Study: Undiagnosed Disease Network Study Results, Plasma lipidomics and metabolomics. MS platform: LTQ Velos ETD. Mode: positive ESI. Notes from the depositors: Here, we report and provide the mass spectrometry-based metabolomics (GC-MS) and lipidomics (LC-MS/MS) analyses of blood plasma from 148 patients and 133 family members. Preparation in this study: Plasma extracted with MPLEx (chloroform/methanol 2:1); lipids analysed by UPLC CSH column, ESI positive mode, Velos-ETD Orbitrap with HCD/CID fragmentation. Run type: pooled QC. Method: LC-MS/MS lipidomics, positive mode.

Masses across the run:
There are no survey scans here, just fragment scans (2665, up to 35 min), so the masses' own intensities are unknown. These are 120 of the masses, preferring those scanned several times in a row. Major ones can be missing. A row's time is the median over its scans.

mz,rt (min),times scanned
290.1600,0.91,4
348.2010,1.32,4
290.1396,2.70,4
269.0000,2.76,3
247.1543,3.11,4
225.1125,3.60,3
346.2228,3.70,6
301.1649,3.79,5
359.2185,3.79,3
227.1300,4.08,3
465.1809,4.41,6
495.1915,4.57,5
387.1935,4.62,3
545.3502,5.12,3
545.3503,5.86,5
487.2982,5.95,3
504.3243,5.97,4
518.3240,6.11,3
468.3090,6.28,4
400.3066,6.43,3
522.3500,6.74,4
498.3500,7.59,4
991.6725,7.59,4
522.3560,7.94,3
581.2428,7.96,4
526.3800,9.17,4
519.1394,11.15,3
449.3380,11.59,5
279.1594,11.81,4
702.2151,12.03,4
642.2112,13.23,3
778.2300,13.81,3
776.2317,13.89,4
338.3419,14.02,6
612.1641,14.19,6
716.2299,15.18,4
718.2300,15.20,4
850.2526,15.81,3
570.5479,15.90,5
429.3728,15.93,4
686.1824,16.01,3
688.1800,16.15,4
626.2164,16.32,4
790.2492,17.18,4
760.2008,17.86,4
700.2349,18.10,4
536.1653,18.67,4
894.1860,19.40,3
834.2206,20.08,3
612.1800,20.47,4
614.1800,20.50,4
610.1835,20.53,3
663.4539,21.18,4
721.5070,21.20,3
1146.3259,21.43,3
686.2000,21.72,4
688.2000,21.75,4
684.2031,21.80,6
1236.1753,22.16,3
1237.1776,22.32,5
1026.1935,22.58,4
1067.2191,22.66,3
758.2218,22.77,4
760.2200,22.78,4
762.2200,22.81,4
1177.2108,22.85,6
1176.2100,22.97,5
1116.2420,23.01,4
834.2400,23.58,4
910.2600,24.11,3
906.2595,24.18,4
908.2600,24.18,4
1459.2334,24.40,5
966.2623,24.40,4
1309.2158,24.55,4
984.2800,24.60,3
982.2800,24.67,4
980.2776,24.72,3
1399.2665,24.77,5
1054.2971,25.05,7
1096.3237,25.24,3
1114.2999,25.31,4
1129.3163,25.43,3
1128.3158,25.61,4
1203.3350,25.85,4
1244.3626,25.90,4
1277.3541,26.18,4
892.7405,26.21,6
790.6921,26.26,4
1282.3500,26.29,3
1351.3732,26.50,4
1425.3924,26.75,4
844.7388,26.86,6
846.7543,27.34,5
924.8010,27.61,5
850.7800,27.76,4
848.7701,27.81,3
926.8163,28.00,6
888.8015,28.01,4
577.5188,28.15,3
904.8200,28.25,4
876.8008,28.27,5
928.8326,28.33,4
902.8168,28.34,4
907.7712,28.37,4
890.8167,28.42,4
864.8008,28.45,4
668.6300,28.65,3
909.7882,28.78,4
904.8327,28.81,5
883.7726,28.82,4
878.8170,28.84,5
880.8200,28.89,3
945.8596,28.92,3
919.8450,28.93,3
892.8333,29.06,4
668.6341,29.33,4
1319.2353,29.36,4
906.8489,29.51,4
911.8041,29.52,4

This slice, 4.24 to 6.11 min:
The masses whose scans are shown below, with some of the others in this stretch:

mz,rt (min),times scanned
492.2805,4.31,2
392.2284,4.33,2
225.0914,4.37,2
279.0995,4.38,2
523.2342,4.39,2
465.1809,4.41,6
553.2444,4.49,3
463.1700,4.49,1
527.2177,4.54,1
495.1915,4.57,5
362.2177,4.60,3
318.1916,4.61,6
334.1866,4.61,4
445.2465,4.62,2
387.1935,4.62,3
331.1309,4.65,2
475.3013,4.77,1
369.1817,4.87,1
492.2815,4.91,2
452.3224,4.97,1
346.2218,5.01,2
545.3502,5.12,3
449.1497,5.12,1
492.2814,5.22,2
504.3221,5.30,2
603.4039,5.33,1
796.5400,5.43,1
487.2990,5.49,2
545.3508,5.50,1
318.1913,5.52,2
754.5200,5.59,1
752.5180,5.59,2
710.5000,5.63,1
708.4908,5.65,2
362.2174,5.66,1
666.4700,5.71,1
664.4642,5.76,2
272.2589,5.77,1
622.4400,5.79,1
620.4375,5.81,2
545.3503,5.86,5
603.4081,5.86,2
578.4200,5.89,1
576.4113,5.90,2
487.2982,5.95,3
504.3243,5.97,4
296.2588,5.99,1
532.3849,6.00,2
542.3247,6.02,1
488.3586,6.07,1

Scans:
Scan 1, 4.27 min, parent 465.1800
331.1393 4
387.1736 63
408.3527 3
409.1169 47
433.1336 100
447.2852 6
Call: Losses from the precursor: C4H8 to 409.1169. Candidate ion formulas, none certain: C29H25N2O4+, score 0.17.

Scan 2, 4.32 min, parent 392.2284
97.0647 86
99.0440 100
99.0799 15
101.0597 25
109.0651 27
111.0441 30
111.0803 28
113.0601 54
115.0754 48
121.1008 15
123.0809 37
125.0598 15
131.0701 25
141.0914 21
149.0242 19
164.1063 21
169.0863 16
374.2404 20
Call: Ion formula probably C18H34NO8+. Estimated probability 0.64.
Assigned peaks:
- 97.0647 = C6H9O+
- 99.0440 = C5H7O2+
- 99.0799 = C6H11O+
- 101.0597 = C5H9O2+
- 109.0651 = C7H9O+
- 111.0441 = C6H7O2+
- 111.0803 = C7H11O+
- 113.0601 = C6H9O2+
- 115.0754 = C6H11O2+
- 121.1008 = C9H13+
- 123.0809 = C8H11O+
- 125.0598 = C7H9O2+
- 131.0701 = C6H11O3+
- 141.0914 = C8H13O2+
- 149.0242 = C8H5O3+
- 164.1063 = C10H14NO+
- 169.0863 = C9H13O3+

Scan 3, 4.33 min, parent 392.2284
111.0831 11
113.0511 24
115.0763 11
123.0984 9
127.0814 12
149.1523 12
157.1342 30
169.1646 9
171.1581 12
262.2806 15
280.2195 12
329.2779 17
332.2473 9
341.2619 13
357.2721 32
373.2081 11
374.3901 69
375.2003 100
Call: Small ions: 157.1342 C8H17N2O+, 115.0763 C6H11O2+.

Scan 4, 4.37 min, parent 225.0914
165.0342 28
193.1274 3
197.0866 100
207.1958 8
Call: Composition C15H13O2+; not identified further. A better scan would help confirm this. Some main peaks are unassigned, so the spectrum may be mixed.

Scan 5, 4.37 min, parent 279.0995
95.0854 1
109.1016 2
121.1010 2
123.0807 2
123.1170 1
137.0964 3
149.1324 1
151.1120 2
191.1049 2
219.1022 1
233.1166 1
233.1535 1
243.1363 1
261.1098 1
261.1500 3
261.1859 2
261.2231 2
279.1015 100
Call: Small ions: 151.1120 C10H15O+, 137.0964 C9H13O+, 123.1170 C9H15+, 123.0807 C8H11O+, 121.1010 C9H13+, 109.1016 C8H13+, 95.0854 C7H11+.

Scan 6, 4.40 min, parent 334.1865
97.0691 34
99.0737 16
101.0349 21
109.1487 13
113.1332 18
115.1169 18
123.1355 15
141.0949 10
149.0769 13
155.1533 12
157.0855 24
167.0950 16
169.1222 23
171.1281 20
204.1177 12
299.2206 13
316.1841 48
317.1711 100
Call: Composition C15H28NO7+; not identified further. A better scan would help confirm this.

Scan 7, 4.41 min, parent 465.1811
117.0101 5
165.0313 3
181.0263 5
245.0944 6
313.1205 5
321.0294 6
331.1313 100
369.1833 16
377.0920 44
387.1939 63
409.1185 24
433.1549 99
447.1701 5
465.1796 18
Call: Losses from the precursor: CH4O to 433.1549, C4H8 to 409.1185. Candidate ion formulas, none certain: C20H35O8P2+, score 0.38.

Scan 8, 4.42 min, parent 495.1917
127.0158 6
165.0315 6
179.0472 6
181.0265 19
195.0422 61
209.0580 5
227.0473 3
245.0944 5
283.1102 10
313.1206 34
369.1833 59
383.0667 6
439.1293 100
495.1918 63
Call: Losses from the precursor: C4H8 to 439.1293. Candidate ion formulas, none certain: C21H37O9P2+, score 0.48.

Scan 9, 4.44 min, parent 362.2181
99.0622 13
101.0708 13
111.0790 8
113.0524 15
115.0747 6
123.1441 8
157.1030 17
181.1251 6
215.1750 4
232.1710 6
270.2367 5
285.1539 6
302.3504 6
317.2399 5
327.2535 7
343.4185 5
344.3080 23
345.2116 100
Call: Composition C17H32NO7+; not identified further. A better scan would help confirm this.

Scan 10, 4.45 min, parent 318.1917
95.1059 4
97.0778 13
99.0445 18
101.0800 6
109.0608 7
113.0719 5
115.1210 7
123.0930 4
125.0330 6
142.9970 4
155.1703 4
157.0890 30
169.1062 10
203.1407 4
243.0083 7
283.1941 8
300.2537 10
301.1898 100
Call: Composition C15H28NO6+; not identified further. A better scan would help confirm this. Estimated probability 0.97.
Assigned peaks:
- 99.0445 = C5H7O2+
- 142.9970 = C5H3O5+
- 157.0890 = C11H11N+•

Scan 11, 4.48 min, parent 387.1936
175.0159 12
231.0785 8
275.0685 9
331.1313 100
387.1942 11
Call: Losses from the precursor: C4H8 to 331.1313. Candidate ion formulas, none certain: C19H32O6P+, score 0.44.

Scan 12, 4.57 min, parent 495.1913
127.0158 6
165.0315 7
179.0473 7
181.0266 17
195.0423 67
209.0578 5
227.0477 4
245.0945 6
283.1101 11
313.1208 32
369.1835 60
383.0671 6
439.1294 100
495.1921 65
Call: Losses from the precursor: C4H8 to 439.1294. Candidate ion formulas, none certain: C21H37O9P2+, score 0.57. If right, neutral C21H36O9P2, [M+H]+. If C21H37O9P2+: fragment formulas: 439.1294 C17H29O9P2+, 383.0671 C13H21O9P2+, 369.1835 C19H30O5P+, 313.1208 C15H22O5P+, 283.1101 C14H20O4P+, 245.0945 C11H18O4P+, 209.0578 C7H14O5P+, 195.0423 C6H12O5P+, 181.0266 C5H10O5P+, 179.0473 C6H12O4P+, 165.0315 C5H10O4P+, 127.0158 C2H8O4P+.

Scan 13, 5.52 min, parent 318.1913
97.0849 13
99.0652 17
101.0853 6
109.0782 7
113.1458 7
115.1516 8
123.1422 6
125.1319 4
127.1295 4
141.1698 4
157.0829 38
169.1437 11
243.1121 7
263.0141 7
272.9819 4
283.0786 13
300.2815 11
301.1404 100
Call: Composition C15H28NO6+; not identified further. A better scan would help confirm this. Some main peaks are unassigned, so the spectrum may be mixed.

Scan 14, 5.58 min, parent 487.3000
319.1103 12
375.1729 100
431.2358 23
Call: Tentatively CC(C)(C)c1cc2c(c(C(C)(C)C)c1)OP(=O)(O)Oc1c(cc(C(C)(C)C)cc1C(C)(C)C)C2 (C29H43O4P, [M+H]+). Estimated probability 0.52.
Assigned peaks:
- 319.1103 = C17H20O4P+ (C12H24 lost)
- 375.1729 = C21H28O4P+ (C8H16 lost)
- 431.2358 = C25H36O4P+ (C4H8 lost)
Candidates for C29H43O4P [M+H]+, with the chance of each:
- CC(C)(C)c1cc2c(c(C(C)(C)C)c1)OP(=O)(O)Oc1c(cc(C(C)(C)C)cc1C(C)(C)C)C2 0.52
- CC(C)(C)c1ccc2c(C(C)(C)C)c1Cc1c(C(C)(C)C)ccc(c1C(C)(C)C)OP(=O)(O)O2 0.04
- COP1(=O)Oc2c(cc(C(C)(C)C)cc2C(C)(C)C)-c2cc(C(C)(C)C)cc(C(C)(C)C)c2O1 0.04
- CC(C)(C)c1cc2c(c(C(C)(C)C)c1)Cc1c(cc(C(C)(C)C)cc1C(C)(C)C)OP(=O)(O)O2 0.04
- none of these 0.36

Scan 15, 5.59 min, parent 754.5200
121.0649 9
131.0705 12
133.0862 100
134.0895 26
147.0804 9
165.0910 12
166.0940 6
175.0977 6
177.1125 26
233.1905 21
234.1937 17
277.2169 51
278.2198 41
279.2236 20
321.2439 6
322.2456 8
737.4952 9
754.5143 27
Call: Ion formula probably C38H74NO13+. What was isolated is the M+2 isotope of that ion. Estimated probability 0.61.

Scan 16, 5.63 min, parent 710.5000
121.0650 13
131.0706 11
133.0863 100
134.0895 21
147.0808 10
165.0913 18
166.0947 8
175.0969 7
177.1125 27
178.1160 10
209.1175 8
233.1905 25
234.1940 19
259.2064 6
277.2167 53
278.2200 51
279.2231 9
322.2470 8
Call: Small ions: 133.0863 C6H13O3+, 131.0706 C6H11O3+, 121.0650 C8H9O+. Commonly read as 133.0863 (polyethylene glycol unit), though other structures fit.

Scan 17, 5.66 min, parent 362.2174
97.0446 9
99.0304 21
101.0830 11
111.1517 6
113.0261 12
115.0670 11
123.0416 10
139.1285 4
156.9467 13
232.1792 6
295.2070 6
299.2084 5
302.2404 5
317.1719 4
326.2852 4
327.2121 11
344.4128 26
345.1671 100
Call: Composition C17H32NO7+; not identified further. A better scan would help confirm this.

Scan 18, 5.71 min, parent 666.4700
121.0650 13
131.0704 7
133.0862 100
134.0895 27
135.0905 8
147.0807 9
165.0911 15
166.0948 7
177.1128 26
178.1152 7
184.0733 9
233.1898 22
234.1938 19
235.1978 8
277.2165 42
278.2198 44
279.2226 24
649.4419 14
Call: Likely formula C34H62O11 ([M+NH4]+, ion C34H66NO11+). What was isolated is the M+2 isotope of that ion. Estimated probability 0.83.

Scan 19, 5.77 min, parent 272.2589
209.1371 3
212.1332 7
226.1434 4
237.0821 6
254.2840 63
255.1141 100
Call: Composition C16H34NO2+; not identified further.

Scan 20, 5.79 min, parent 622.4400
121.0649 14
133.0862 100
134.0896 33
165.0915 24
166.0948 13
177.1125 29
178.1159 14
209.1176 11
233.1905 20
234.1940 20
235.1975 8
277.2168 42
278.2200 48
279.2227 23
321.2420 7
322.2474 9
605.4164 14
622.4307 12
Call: Losses from the precursor: NH3 to 605.4164. Small ions: 133.0862 C6H13O3+, 121.0649 C8H9O+. Commonly read as 133.0862 (polyethylene glycol unit), though other structures fit.

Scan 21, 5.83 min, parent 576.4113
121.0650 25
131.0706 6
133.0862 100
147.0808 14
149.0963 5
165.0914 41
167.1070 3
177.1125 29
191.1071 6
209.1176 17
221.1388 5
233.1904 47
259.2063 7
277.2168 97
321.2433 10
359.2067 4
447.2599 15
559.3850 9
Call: Tentatively Anapoe-X-114, CC(C)(C)CC(C)(C)c1ccc(OCCOCCOCCOCCOCCOCCOCCOCCO)cc1 (C30H54O9, [M+NH4]+). Estimated probability 0.61.
Assigned peaks:
- 121.0650 = C8H9O+
- 131.0706 = C6H11O3+
- 133.0862 = C6H13O3+
- 147.0808 = C10H11O+
- 149.0963 = C10H13O+
- 165.0914 = C10H13O2+
- 177.1125 = C8H17O4+
- 191.1071 = C12H15O2+
- 209.1176 = C12H17O3+
- 221.1388 = C10H21O5+
- 233.1904 = C16H25O+
- 259.2063 = C18H27O+
- 277.2168 = C18H29O2+
- 447.2599 = C22H39O9+ (C8H19N lost)
- 559.3850 = C30H55O9+ (NH3 lost)
Candidates for C30H54O9 [M+NH4]+, with the chance of each:
- Anapoe-X-114, CC(C)(C)CC(C)(C)c1ccc(OCCOCCOCCOCCOCCOCCOCCOCCO)cc1 0.61
- none of these 0.39

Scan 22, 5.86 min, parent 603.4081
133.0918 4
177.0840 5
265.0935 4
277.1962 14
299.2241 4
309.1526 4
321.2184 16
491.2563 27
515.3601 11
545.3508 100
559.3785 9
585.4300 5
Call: Ion formula probably C32H59O10+. This ion alone may not settle the call. Some main peaks are unassigned, so the spectrum may be mixed.

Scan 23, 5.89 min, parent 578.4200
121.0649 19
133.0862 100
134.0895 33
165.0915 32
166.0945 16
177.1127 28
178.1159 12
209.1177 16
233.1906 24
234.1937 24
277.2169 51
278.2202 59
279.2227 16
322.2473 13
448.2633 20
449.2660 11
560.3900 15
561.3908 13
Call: Small ions: 133.0862 C6H13O3+, 121.0649 C8H9O+. Commonly read as 133.0862 (polyethylene glycol unit), though other structures fit.

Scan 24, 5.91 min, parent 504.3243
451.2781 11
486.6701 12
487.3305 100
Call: Ion formula probably C29H47NO4P+. This ion alone may not settle the call. Some main peaks are unassigned, so the spectrum may be mixed.

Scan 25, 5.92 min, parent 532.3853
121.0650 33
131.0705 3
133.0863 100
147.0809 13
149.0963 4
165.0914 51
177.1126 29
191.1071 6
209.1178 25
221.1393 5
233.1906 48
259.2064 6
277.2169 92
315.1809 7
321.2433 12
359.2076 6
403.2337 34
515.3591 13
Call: [M+NH4]+ of C28H50O8, probably CC(C)(C)CC(C)(C)c1ccc(OCCOCCOCCOCCOCCOCCOCCO)cc1. Estimated probability 0.73.
Assigned peaks:
- 121.0650 = C8H9O+
- 147.0809 = C10H11O+
- 149.0963 = C10H13O+
- 165.0914 = C10H13O2+
- 191.1071 = C12H15O2+
- 209.1178 = C12H17O3+
- 233.1906 = C16H25O+
- 259.2064 = C18H27O+
- 277.2169 = C18H29O2+
- 315.1809 = C16H27O6+
- 359.2076 = C18H31O7+ (C10H23NO lost)
- 403.2337 = C20H35O8+ (C8H19N lost)
- 515.3591 = C28H51O8+ (NH3 lost)
Candidates for C28H50O8 [M+NH4]+, with the chance of each:
- CC(C)(C)CC(C)(C)c1ccc(OCCOCCOCCOCCOCCOCCOCCO)cc1 0.73
- none of these 0.27

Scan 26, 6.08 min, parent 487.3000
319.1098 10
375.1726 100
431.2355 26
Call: Tentatively CC(C)(C)c1cc2c(c(C(C)(C)C)c1)OP(=O)(O)Oc1c(cc(C(C)(C)C)cc1C(C)(C)C)C2 (C29H43O4P, [M+H]+). Estimated probability 0.52.
Assigned peaks:
- 319.1098 = C17H20O4P+ (C12H24 lost)
- 375.1726 = C21H28O4P+ (C8H16 lost)
- 431.2355 = C25H36O4P+ (C4H8 lost)
Candidates for C29H43O4P [M+H]+, with the chance of each:
- CC(C)(C)c1cc2c(c(C(C)(C)C)c1)OP(=O)(O)Oc1c(cc(C(C)(C)C)cc1C(C)(C)C)C2 0.52
- CC(C)(C)c1ccc2c(C(C)(C)C)c1Cc1c(C(C)(C)C)ccc(c1C(C)(C)C)OP(=O)(O)O2 0.04
- COP1(=O)Oc2c(cc(C(C)(C)C)cc2C(C)(C)C)-c2cc(C(C)(C)C)cc(C(C)(C)C)c2O1 0.04
- CC(C)(C)c1cc2c(c(C(C)(C)C)c1)Cc1c(cc(C(C)(C)C)cc1C(C)(C)C)OP(=O)(O)O2 0.04
- none of these 0.36

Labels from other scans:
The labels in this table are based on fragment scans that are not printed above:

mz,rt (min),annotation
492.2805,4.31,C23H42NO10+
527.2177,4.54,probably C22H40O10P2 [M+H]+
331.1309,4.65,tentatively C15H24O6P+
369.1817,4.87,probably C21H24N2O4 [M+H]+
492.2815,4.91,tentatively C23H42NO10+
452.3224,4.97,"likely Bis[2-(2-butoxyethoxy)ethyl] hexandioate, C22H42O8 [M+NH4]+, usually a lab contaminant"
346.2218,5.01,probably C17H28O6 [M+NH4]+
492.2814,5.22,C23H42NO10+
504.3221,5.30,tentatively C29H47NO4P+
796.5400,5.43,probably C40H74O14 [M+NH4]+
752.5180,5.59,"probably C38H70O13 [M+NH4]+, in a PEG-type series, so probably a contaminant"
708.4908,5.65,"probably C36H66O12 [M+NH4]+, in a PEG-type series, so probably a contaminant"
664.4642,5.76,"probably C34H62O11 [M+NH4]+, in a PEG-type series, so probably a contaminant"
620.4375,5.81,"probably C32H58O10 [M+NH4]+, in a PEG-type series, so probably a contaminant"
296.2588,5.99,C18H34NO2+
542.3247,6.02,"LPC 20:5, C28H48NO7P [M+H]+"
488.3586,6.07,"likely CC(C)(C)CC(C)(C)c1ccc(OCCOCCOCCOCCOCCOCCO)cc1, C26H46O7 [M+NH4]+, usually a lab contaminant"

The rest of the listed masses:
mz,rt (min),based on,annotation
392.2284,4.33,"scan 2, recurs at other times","tentatively C18H34NO8+ (perhaps background, or a peak's tail)"
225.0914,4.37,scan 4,probably C15H13O2+ (the spectrum may be mixed)
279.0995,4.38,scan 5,not assigned
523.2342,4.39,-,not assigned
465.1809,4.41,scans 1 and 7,not assigned
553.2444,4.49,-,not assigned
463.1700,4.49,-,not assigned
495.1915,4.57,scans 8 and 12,not assigned
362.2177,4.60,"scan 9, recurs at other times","probably C17H32NO7+ (perhaps background, or a peak's tail)"
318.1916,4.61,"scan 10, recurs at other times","probably C15H28NO6+ (perhaps background, or a peak's tail)"
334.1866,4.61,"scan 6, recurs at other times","probably C15H28NO7+ (perhaps background, or a peak's tail)"
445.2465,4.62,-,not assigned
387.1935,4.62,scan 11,not assigned
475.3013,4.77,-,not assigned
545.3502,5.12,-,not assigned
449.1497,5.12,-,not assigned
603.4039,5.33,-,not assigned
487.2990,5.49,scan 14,"tentatively CC(C)(C)c1cc2c(c(C(C)(C)C)c1)OP(=O)(O)Oc1c(cc(C(C)(C)C)cc1C(C)(C)C)C2, C29H43O4P [M+H]+, usually a lab contaminant"
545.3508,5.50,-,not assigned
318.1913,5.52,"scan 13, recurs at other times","probably C15H28NO6+ (the spectrum may be mixed) (perhaps background, or a peak's tail)"
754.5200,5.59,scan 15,perhaps an isotope peak of C38H74NO13+
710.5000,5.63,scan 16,not assigned
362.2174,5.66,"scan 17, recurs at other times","probably C17H32NO7+ (perhaps background, or a peak's tail)"
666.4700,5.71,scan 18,perhaps an isotope peak of C34H66NO11+
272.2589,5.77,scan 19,probably C16H34NO2+
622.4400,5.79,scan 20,not assigned
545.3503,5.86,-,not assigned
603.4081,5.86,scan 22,tentatively C32H59O10+ (the spectrum may be mixed)
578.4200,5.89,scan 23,not assigned
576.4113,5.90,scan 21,"tentatively Anapoe-X-114, C30H54O9 [M+NH4]+, usually a lab contaminant"
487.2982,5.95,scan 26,"tentatively CC(C)(C)c1cc2c(c(C(C)(C)C)c1)OP(=O)(O)Oc1c(cc(C(C)(C)C)cc1C(C)(C)C)C2, C29H43O4P [M+H]+, usually a lab contaminant"
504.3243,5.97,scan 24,tentatively C29H47NO4P+ (the spectrum may be mixed)
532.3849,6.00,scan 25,"likely CC(C)(C)CC(C)(C)c1ccc(OCCOCCOCCOCCOCCOCCOCCO)cc1, C28H50O8 [M+NH4]+, usually a lab contaminant"